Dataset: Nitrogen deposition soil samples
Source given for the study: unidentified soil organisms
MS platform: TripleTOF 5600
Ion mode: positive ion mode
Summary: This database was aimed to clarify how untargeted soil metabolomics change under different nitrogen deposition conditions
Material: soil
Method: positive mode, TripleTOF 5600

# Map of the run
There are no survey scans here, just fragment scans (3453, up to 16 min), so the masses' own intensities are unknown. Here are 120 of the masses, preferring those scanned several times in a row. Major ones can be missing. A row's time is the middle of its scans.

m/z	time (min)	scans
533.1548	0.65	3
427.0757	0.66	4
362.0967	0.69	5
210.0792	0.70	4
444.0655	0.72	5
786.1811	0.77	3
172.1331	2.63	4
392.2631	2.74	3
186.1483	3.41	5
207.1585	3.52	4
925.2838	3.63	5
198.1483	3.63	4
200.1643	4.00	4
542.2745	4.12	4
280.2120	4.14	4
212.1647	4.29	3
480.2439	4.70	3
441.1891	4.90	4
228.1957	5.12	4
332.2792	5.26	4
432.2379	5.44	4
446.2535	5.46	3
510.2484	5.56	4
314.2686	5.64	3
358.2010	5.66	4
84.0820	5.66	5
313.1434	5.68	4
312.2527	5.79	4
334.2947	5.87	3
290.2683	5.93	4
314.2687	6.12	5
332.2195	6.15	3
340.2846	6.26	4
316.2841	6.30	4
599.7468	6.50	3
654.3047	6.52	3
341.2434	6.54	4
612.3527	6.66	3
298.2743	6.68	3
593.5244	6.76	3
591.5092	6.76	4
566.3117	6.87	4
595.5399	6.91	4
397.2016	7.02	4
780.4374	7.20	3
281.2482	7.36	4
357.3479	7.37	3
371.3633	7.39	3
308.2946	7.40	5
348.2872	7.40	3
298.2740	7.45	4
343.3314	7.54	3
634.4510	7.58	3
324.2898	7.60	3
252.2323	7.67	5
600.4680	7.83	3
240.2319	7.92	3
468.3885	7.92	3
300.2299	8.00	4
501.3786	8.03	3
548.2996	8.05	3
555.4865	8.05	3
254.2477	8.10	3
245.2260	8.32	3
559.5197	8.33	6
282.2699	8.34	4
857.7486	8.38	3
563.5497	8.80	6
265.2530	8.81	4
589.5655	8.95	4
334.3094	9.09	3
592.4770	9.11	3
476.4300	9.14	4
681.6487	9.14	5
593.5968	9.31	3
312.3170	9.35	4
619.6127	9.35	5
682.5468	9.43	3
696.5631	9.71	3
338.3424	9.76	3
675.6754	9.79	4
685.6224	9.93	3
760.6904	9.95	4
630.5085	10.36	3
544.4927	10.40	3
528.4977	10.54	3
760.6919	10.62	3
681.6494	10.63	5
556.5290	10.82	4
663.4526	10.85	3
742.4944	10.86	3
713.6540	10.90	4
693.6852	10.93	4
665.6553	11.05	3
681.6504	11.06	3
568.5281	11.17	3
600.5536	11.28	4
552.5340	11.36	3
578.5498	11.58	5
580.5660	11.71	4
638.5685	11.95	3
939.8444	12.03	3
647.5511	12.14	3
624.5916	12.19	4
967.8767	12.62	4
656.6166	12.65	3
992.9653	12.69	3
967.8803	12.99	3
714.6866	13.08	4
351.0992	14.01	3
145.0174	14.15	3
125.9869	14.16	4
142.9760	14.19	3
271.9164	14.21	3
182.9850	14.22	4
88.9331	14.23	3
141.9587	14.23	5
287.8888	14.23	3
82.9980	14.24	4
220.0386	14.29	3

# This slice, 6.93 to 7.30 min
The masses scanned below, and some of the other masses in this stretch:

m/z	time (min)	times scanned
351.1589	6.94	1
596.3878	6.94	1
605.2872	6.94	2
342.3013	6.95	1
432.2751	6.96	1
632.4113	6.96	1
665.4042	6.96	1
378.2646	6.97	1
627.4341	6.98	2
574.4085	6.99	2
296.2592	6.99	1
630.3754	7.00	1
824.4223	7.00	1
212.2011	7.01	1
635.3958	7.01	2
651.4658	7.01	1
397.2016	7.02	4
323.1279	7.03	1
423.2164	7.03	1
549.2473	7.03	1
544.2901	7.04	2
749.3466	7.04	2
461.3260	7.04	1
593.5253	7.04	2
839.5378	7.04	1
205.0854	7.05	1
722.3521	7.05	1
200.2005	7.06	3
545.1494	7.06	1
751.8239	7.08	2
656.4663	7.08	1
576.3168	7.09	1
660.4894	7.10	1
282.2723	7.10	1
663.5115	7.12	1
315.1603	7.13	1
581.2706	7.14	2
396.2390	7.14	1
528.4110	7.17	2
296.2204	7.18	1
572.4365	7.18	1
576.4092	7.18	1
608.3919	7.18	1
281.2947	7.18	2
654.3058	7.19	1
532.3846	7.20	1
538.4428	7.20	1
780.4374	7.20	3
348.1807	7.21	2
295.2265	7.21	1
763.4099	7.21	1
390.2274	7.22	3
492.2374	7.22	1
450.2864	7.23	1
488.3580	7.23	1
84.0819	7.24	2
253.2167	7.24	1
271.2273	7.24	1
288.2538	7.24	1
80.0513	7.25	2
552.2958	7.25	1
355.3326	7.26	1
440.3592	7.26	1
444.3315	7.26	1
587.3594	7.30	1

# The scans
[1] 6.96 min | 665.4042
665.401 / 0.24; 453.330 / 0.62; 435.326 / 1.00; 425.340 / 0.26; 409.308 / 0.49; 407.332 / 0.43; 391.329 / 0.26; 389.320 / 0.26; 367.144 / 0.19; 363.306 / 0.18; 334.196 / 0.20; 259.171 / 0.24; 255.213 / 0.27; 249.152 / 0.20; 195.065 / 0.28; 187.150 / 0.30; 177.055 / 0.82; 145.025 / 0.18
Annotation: C40H57O8+; most likely C40H56O8 as [M+H]+. No structure assigned. Confidence 0.93.
Chance of each structure for C40H56O8 [M+H]+: 3-O-trans-Feruloyleuscaphic acid, COc1cc(C=CC(=O)OC2C(O)CC3(C)C(CCC4(C)C3CC=C3C5C(C(=O)O)(CCC(C)C5(C)O)CCC34C)C2(C)C)ccc1O (0.08) | COc1cc(C=CC(=O)OCC2(C)C(O)CCC3(C)C2CCC2(C)C3CC=C3C4C(C(=O)O)(CCC(C)C4(C)O)CCC32C)ccc1O (0.04) | other (0.88)
Assigned peaks: m/z 177.055 C10H9O3+ | m/z 195.065 C10H11O4+ | m/z 363.306 C27H39+ | m/z 389.320 C29H41+ | m/z 407.332 C29H43O+ | m/z 409.308 C28H41O2+ | m/z 425.340 C29H45O2+ | m/z 435.326 C30H43O2+ | m/z 665.401 C40H57O8+ (precursor)

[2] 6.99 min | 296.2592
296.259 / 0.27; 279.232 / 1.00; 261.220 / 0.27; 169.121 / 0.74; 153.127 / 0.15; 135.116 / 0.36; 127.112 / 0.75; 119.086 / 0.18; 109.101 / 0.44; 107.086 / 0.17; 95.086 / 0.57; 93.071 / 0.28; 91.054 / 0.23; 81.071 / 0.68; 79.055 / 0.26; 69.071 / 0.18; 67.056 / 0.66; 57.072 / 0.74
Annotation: The ion is C18H34NO2+. Confidence 0.99.
Assigned peaks: m/z 79.055 C6H7+ | m/z 81.071 C6H9+ | m/z 91.054 C7H7+ | m/z 93.071 C7H9+ | m/z 95.086 C7H11+ | m/z 107.086 C8H11+ | m/z 109.101 C8H13+ | m/z 119.086 C9H11+ | m/z 127.112 C8H15O+ | m/z 135.116 C10H15+ | m/z 153.127 C10H17O+ | m/z 169.121 C10H17O2+ | m/z 261.220 C18H29O+ (H2O + NH3 lost) | m/z 279.232 C18H31O2+ (NH3 lost) | m/z 296.259 C18H34NO2+ (precursor)

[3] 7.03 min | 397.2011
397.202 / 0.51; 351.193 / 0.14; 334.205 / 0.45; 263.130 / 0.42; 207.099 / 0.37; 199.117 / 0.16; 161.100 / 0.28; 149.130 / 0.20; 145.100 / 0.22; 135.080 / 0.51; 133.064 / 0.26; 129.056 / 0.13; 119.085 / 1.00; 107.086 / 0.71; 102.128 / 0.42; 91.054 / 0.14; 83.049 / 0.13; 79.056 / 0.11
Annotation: The ion is C24H29O5+. Confidence 0.99.
Assigned peaks: m/z 83.049 C5H7O+ | m/z 91.054 C7H7+ | m/z 107.086 C8H11+ | m/z 119.085 C9H11+ | m/z 133.064 C9H9O+ | m/z 135.080 C9H11O+ | m/z 145.100 C11H13+ | m/z 351.193 C23H27O3+ (CH2O2 lost) | m/z 397.202 C24H29O5+ (precursor)

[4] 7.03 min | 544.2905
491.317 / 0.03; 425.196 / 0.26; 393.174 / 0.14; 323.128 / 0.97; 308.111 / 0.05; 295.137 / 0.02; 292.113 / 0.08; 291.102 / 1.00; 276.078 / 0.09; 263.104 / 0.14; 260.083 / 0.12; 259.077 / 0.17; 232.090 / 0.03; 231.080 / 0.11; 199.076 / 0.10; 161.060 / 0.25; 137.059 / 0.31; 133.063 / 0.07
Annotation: C30H42NO8+; most likely C30H38O8 as [M+NH4]+. No structure assigned. Confidence 0.99.
Chance of each structure for C30H38O8 [M+NH4]+: COc1cc(C2Oc3c(OC)cc(C=CCOC(=O)CC(C)C)cc3C2COC(=O)CC(C)C)ccc1O (0.49) | other (0.51)
Assigned peaks: m/z 137.059 C8H9O2+ | m/z 161.060 C10H9O2+ | m/z 199.076 C13H11O2+ | m/z 231.080 C17H11O+ | m/z 260.083 C18H12O2+• | m/z 291.102 C19H15O3+ | m/z 292.113 C22H14N+ | m/z 308.111 C15H18NO6+ | m/z 323.128 C20H19O4+ | m/z 425.196 C25H29O6+

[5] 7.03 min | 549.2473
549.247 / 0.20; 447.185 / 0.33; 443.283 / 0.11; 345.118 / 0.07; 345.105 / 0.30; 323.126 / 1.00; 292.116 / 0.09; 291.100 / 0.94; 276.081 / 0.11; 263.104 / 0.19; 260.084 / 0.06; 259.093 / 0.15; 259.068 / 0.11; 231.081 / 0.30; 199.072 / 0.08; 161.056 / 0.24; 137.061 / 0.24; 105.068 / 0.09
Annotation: Comes out with scan 4, and the two masses fit one molecule, C30H38O8, as [M+NH4]+ there and [M+Na]+ here. Tentatively COc1cc(C2Oc3c(OC)cc(C=CCOC(=O)CC(C)C)cc3C2COC(=O)CC(C)C)ccc1O (C30H38O8, [M+Na]+). This scan alone may not settle the call. Confidence 0.68.
Chance of each structure for C30H38O8 [M+Na]+: COc1cc(C2Oc3c(OC)cc(C=CCOC(=O)CC(C)C)cc3C2COC(=O)CC(C)C)ccc1O (0.68) | other (0.32)
Assigned peaks: m/z 199.072 C11H12NaO2+ | m/z 231.081 C17H11O+ | m/z 259.093 C13H16NaO4+ | m/z 263.104 C16H16NaO2+ | m/z 549.247 C30H38NaO8+ (precursor)

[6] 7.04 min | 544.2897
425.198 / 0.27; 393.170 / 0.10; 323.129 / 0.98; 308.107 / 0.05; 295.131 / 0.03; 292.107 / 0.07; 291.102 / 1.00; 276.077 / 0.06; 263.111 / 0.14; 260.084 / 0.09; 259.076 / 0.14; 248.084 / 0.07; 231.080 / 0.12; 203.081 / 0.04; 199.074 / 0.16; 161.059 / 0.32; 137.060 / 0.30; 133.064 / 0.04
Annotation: Comes out with scan 5, and together they fit one molecule, C30H38O8, as [M+Na]+ there and [M+NH4]+ here. So this ion is probably C30H42NO8+.
Assigned peaks: m/z 133.064 C9H9O+ | m/z 137.060 C8H9O2+ | m/z 161.059 C10H9O2+ | m/z 199.074 C13H11O2+ | m/z 231.080 C17H11O+ | m/z 259.076 C18H11O2+ | m/z 263.111 C11H19O7+ | m/z 291.102 C19H15O3+ | m/z 323.129 C20H19O4+

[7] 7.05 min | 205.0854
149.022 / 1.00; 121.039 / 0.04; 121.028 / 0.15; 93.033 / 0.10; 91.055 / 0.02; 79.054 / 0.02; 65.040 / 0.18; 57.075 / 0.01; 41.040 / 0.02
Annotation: The ion is C12H13O3+. Confidence 1.00.
Assigned peaks: m/z 93.033 C6H5O+ | m/z 121.028 C7H5O2+ (C5H8O lost) | m/z 149.022 C8H5O3+ (C4H8 lost)

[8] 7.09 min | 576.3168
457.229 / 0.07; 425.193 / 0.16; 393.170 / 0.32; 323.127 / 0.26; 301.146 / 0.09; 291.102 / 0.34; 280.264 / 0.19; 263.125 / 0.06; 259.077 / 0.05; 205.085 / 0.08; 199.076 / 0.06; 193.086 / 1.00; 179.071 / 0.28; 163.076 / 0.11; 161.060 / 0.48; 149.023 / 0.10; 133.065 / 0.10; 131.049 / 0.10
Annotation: C31H46NO9+; most likely C31H42O9 as [M+NH4]+. No structure assigned. Confidence 0.98.
Chance of each structure for C31H42O9 [M+NH4]+: COc1cc(C(OC)C(COC(=O)CC(C)C)Oc2ccc(C=CCOC(=O)CC(C)C)cc2OC)ccc1O (0.13) | other (0.87)
Assigned peaks: m/z 131.049 C9H7O+ | m/z 133.065 C9H9O+ | m/z 149.023 C8H5O3+ | m/z 161.060 C10H9O2+ | m/z 163.076 C10H11O2+ | m/z 179.071 C10H11O3+ | m/z 193.086 C11H13O3+ | m/z 199.076 C13H11O2+ | m/z 205.085 C12H13O3+ | m/z 280.264 C18H34NO+ | m/z 291.102 C19H15O3+

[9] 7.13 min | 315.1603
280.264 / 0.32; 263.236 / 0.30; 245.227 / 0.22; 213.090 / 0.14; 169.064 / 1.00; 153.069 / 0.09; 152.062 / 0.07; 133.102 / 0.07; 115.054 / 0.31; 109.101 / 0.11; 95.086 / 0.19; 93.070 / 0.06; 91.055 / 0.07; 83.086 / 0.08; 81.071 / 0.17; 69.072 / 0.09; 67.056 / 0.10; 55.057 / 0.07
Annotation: The ion is C19H23O4+. Confidence 0.99.
Assigned peaks: m/z 83.086 C6H11+ | m/z 91.055 C7H7+ | m/z 93.070 C7H9+ | m/z 95.086 C7H11+ | m/z 109.101 C8H13+ | m/z 115.054 C9H7+ | m/z 133.102 C10H13+ | m/z 153.069 C12H9+ | m/z 169.064 C12H9O+ | m/z 213.090 C14H13O2+

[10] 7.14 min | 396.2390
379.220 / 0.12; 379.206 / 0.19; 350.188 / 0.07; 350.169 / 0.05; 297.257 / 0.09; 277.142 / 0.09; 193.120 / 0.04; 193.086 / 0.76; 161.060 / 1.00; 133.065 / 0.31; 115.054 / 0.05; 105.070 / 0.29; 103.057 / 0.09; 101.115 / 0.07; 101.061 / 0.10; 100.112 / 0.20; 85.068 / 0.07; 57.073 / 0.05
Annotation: The ion is C21H34NO6+. Confidence 0.98.
Assigned peaks: m/z 105.070 C8H9+ | m/z 115.054 C9H7+ | m/z 133.065 C9H9O+ | m/z 161.060 C10H9O2+ | m/z 193.086 C11H13O3+ | m/z 277.142 C16H21O4+

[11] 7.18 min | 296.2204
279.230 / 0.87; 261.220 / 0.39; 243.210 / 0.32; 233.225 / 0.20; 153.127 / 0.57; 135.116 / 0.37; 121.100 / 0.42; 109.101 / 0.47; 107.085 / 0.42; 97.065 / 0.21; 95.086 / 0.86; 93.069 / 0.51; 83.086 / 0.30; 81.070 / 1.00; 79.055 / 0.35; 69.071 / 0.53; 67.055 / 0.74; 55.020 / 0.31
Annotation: Fragments with one fitting formula: 121.100 C9H13+, 109.101 C8H13+, 107.085 C8H11+, 95.086 C7H11+, 83.086 C6H11+, 81.070 C6H9+, 79.055 C6H7+.

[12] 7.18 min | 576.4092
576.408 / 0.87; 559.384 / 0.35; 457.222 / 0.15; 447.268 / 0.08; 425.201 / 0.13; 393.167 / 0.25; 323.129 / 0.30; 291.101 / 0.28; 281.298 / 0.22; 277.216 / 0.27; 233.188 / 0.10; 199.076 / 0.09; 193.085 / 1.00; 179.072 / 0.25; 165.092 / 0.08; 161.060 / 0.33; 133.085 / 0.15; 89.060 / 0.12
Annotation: The ion is C30H58NO9+. Confidence 0.98.
Assigned peaks: m/z 89.060 C4H9O2+ | m/z 133.085 C6H13O3+ | m/z 161.060 C10H9O2+ | m/z 165.092 C10H13O2+ | m/z 179.072 C13H9N+• | m/z 193.085 C11H13O3+ | m/z 199.076 C13H11O2+ | m/z 277.216 C18H29O2+ | m/z 559.384 C30H55O9+ (NH3 lost) | m/z 576.408 C30H58NO9+ (precursor)

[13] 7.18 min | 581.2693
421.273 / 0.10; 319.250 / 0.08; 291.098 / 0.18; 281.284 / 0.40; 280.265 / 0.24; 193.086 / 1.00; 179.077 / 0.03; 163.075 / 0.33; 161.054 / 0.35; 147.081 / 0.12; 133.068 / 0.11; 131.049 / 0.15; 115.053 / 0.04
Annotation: Comes out with scan 8, and the two masses fit one molecule, C31H42O9, as [M+NH4]+ there and [M+Na]+ here. That would make the ion C31H42NaO9+.
Chance of each structure for C31H42O9 [M+Na]+: COc1cc(C(OC)C(COC(=O)CC(C)C)Oc2ccc(C=CCOC(=O)CC(C)C)cc2OC)ccc1O (0.53) | other (0.47)
Assigned peaks: m/z 131.049 C9H7O+ | m/z 147.081 C10H11O+ | m/z 163.075 C10H11O2+ | m/z 193.086 C11H13O3+ | m/z 281.284 C19H37O+ | m/z 291.098 C17H16NaO3+

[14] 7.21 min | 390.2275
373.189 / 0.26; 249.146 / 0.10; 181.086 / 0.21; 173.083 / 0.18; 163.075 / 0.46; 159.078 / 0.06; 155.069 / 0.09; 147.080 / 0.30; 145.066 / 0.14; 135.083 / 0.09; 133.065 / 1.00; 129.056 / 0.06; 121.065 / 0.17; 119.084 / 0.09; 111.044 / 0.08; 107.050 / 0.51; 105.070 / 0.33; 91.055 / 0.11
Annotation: The ion is C22H32NO5+. Confidence 0.99.
Assigned peaks: m/z 91.055 C7H7+ | m/z 105.070 C8H9+ | m/z 107.050 C7H7O+ | m/z 111.044 C6H7O2+ | m/z 119.084 C9H11+ | m/z 121.065 C8H9O+ | m/z 133.065 C9H9O+ | m/z 147.080 C10H11O+ | m/z 163.075 C10H11O2+ | m/z 173.083 C11H11NO+• | m/z 181.086 C10H13O3+

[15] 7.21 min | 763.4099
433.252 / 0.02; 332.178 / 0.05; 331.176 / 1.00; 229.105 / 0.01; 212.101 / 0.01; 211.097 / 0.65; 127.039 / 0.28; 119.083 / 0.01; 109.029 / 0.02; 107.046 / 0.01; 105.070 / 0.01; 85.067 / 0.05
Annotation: Ion formula probably C37H63O16+. Confidence 0.83.
Assigned peaks: m/z 127.039 C6H7O3+ | m/z 211.097 C11H15O4+ | m/z 331.176 C16H27O7+

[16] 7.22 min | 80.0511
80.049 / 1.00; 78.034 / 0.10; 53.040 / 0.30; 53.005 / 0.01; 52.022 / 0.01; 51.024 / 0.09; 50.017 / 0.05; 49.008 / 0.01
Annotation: The ion is C5H6N+.

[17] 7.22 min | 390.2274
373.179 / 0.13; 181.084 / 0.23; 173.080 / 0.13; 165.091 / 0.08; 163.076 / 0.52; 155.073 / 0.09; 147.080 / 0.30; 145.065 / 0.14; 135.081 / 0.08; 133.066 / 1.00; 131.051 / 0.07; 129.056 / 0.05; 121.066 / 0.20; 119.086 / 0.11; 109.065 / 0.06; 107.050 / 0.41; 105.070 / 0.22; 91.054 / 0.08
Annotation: The ion is C22H32NO5+. Confidence 0.99.
Assigned peaks: m/z 91.054 C7H7+ | m/z 105.070 C8H9+ | m/z 107.050 C7H7O+ | m/z 109.065 C7H9O+ | m/z 119.086 C9H11+ | m/z 133.066 C9H9O+ | m/z 135.081 C9H11O+ | m/z 145.065 C10H9O+ | m/z 147.080 C10H11O+ | m/z 163.076 C10H11O2+ | m/z 165.091 C10H13O2+ | m/z 173.080 C8H13O4+

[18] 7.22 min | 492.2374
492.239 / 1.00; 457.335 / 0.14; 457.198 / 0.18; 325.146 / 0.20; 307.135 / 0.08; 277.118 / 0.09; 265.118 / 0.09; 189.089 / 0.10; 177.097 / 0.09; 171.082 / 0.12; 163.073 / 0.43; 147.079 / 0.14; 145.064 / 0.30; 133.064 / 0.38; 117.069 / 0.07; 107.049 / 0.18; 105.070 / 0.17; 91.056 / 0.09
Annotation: The ion is C29H34NO6+. Confidence 0.99.
Assigned peaks: m/z 105.070 C8H9+ | m/z 107.049 C7H7O+ | m/z 117.069 C9H9+ | m/z 133.064 C9H9O+ | m/z 145.064 C10H9O+ | m/z 307.135 C20H19O3+ | m/z 325.146 C23H19NO+• | m/z 457.198 C29H29O5+ (H2O + NH3 lost) | m/z 492.239 C29H34NO6+ (precursor)

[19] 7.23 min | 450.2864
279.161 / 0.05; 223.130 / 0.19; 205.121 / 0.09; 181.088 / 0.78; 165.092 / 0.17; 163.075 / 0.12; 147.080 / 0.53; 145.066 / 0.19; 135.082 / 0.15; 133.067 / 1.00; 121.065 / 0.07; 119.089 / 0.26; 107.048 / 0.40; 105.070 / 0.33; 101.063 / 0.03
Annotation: The ion is C25H40NO6+. Confidence 0.99.
Assigned peaks: m/z 105.070 C8H9+ | m/z 107.048 C7H7O+ | m/z 121.065 C8H9O+ | m/z 145.066 C10H9O+ | m/z 147.080 C10H11O+ | m/z 163.075 C10H11O2+ | m/z 165.092 C10H13O2+ | m/z 181.088 C13H11N+• | m/z 205.121 C13H17O2+

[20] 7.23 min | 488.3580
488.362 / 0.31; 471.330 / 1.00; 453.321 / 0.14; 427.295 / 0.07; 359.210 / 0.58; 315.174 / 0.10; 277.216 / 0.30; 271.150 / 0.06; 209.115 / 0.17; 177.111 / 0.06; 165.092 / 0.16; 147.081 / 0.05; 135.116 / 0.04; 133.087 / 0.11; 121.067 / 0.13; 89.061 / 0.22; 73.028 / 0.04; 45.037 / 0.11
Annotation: Ion formula probably C26H50NO7+. This scan alone may not settle the call.

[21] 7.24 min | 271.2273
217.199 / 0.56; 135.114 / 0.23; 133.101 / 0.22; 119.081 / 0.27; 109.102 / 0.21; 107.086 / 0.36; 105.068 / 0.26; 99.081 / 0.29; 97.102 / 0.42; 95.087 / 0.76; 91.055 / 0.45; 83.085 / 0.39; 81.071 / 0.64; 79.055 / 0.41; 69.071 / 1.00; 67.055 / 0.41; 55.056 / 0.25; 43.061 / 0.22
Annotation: The ion is C16H31O3+. Confidence 0.99.
Assigned peaks: m/z 67.055 C5H7+ | m/z 69.071 C5H9+ | m/z 79.055 C6H7+ | m/z 81.071 C6H9+ | m/z 83.085 C6H11+ | m/z 91.055 C7H7+ | m/z 97.102 C7H13+ | m/z 99.081 C6H11O+ | m/z 107.086 C8H11+ | m/z 133.101 C10H13+

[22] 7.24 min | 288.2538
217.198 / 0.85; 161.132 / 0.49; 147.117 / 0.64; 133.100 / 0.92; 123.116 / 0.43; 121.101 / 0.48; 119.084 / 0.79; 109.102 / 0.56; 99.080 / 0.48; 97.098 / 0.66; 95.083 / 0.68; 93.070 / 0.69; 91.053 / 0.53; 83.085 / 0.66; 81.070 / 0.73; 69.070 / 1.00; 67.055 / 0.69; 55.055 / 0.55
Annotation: C16H34NO3+; most likely C16H30O3 as [M+NH4]+. No structure assigned.

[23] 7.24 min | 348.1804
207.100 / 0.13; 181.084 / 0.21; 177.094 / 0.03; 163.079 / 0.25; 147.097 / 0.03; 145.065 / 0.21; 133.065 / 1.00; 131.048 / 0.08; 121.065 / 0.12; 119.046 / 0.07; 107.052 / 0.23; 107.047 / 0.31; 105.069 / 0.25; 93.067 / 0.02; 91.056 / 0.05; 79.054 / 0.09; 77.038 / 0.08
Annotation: C19H26NO5+; most likely C19H22O5 as [M+NH4]+. No structure assigned. Confidence 0.73.
Chance of each structure for C19H22O5 [M+NH4]+: OCC(O)COc1ccc(Cc2ccc(OCC3CO3)cc2)cc1 (0.09) | OCC(O)COc1ccccc1Cc1ccccc1OCC1CO1 (0.06) | OCC(O)COc1ccccc1Cc1ccc(OCC2CO2)cc1 (0.05) | other (0.80)
Assigned peaks: m/z 77.038 C6H5+ | m/z 79.054 C6H7+ | m/z 105.069 C8H9+ | m/z 121.065 C8H9O+ | m/z 131.048 C9H7O+ | m/z 133.065 C9H9O+ | m/z 145.065 C10H9O+ | m/z 207.100 C12H15O3+

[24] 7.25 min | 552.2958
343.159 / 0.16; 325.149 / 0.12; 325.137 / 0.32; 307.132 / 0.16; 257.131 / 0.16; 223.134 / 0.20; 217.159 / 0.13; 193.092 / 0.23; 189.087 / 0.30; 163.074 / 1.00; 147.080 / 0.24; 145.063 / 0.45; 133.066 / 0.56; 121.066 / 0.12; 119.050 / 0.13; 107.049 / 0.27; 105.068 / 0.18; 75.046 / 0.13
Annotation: Fragments with one fitting formula: 121.066 C8H9O+, 107.049 C7H7O+. Candidate ion formulas, none certain: C27H47NNaO7S+, score 0.09.

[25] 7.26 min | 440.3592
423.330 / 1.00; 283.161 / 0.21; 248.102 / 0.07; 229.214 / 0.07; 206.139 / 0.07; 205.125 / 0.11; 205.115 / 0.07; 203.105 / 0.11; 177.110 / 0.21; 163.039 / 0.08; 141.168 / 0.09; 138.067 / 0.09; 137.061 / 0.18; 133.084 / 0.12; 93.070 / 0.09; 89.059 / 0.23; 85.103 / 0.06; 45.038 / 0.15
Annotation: Ion formula probably C22H50NO7+. This scan alone may not settle the call. Confidence 0.62.
Chance of each structure for C22H46O7 [M+NH4]+: CCCCCCCCCCOCCOCCOCCOCCOCCOCCO (0.22) | other (0.78)
Assigned peaks: m/z 89.059 C4H9O2+ | m/z 93.070 C7H9+ | m/z 206.139 C9H20NO4+ | m/z 423.330 C22H47O7+ (NH3 lost)

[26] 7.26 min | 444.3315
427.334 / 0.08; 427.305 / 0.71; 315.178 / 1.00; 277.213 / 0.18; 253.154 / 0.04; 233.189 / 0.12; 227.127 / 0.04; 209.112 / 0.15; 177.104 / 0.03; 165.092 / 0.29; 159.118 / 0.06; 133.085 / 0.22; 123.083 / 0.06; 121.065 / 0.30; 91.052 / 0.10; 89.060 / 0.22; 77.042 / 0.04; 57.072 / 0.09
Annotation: The ion is C24H46NO6+. This scan alone may not settle the call. Confidence 0.98.
Assigned peaks: m/z 121.065 C8H9O+ | m/z 165.092 C10H13O2+ | m/z 233.189 C16H25O+ | m/z 427.305 C24H43O6+ (NH3 lost)

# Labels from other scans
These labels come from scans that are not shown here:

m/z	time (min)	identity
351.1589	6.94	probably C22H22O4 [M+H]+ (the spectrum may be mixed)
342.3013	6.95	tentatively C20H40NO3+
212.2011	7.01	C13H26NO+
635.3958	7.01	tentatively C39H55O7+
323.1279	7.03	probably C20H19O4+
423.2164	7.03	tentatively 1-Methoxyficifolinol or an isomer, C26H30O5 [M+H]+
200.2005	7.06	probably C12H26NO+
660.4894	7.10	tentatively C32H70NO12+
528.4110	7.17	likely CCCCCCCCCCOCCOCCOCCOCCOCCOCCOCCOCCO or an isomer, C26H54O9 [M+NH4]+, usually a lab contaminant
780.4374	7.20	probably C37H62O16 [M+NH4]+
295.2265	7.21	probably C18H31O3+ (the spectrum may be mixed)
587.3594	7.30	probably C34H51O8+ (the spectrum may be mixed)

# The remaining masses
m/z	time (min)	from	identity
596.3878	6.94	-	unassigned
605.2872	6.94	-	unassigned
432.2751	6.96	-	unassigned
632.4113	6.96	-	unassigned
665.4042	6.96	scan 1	probably C40H56O8 [M+H]+
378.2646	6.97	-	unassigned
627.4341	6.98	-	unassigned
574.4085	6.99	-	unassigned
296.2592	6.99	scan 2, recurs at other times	C18H34NO2+ (perhaps background, or a peak's tail)
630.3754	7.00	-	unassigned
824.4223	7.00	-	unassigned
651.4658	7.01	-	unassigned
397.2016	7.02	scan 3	C24H29O5+
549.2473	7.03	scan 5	tentatively COc1cc(C2Oc3c(OC)cc(C=CCOC(=O)CC(C)C)cc3C2COC(=O)CC(C)C)ccc1O, C30H38O8 [M+Na]+
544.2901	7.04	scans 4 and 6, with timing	probably [M+NH4]+ of the molecule that gives 549.2473 (C30H38O8)
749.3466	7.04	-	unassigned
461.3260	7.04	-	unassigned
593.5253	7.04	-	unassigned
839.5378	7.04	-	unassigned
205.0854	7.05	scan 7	C12H13O3+
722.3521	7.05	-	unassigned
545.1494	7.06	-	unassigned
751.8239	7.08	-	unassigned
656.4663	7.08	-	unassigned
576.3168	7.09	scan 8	probably C31H42O9 [M+NH4]+
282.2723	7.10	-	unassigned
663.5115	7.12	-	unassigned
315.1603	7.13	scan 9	C19H23O4+
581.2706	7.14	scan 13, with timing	probably [M+Na]+ of the molecule that gives 576.3168 (C31H42O9)
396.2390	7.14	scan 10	C21H34NO6+
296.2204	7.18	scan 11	unassigned
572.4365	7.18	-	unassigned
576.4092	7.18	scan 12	C30H58NO9+
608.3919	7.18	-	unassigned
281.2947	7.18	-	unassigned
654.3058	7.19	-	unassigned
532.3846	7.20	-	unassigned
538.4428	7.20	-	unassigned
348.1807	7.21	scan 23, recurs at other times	probably C19H22O5 [M+NH4]+ (perhaps background, or a peak's tail)
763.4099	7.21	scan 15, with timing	probably [M+H]+ of the molecule that gives 780.4374 (C37H62O16)
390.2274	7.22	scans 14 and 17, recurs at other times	C22H32NO5+ (perhaps background, or a peak's tail)
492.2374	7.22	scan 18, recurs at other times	C29H34NO6+ (perhaps background, or a peak's tail)
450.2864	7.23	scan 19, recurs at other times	C25H40NO6+ (perhaps background, or a peak's tail)
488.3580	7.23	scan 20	tentatively C26H50NO7+
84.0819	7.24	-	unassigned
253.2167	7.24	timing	probably [M+H-H2O]+ of the molecule that gives 288.2538 (C16H30O3)
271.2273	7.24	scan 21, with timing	probably [M+H]+ of the molecule that gives 288.2538 (C16H30O3)
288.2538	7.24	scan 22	probably C16H30O3 [M+NH4]+
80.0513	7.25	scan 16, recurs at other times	probably C5H6N+ (perhaps background, or a peak's tail)
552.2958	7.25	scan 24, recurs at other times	unassigned (perhaps background, or a peak's tail)
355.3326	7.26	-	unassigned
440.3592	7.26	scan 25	tentatively C22H50NO7+
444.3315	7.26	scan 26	probably C24H46NO6+

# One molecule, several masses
- At 7.03 min, 2 masses probably come from one molecule, tentatively COc1cc(C2Oc3c(OC)cc(C=CCOC(=O)CC(C)C)cc3C2COC(=O)CC(C)C)ccc1O (C30H38O8): 549.2473 [M+Na]+ and 544.2901 [M+NH4]+.
- At 7.09 min, 2 masses probably come from one molecule, C31H42O9: 576.3168 [M+NH4]+ and 581.2706 [M+Na]+.
- At 7.20 min, 2 masses probably come from one molecule, C37H62O16: 780.4374 [M+NH4]+ and 763.4099 [M+H]+.
- At 7.24 min, 3 masses probably come from one molecule, C16H30O3: 288.2538 [M+NH4]+, 271.2273 [M+H]+ and 253.2167 [M+H-H2O]+.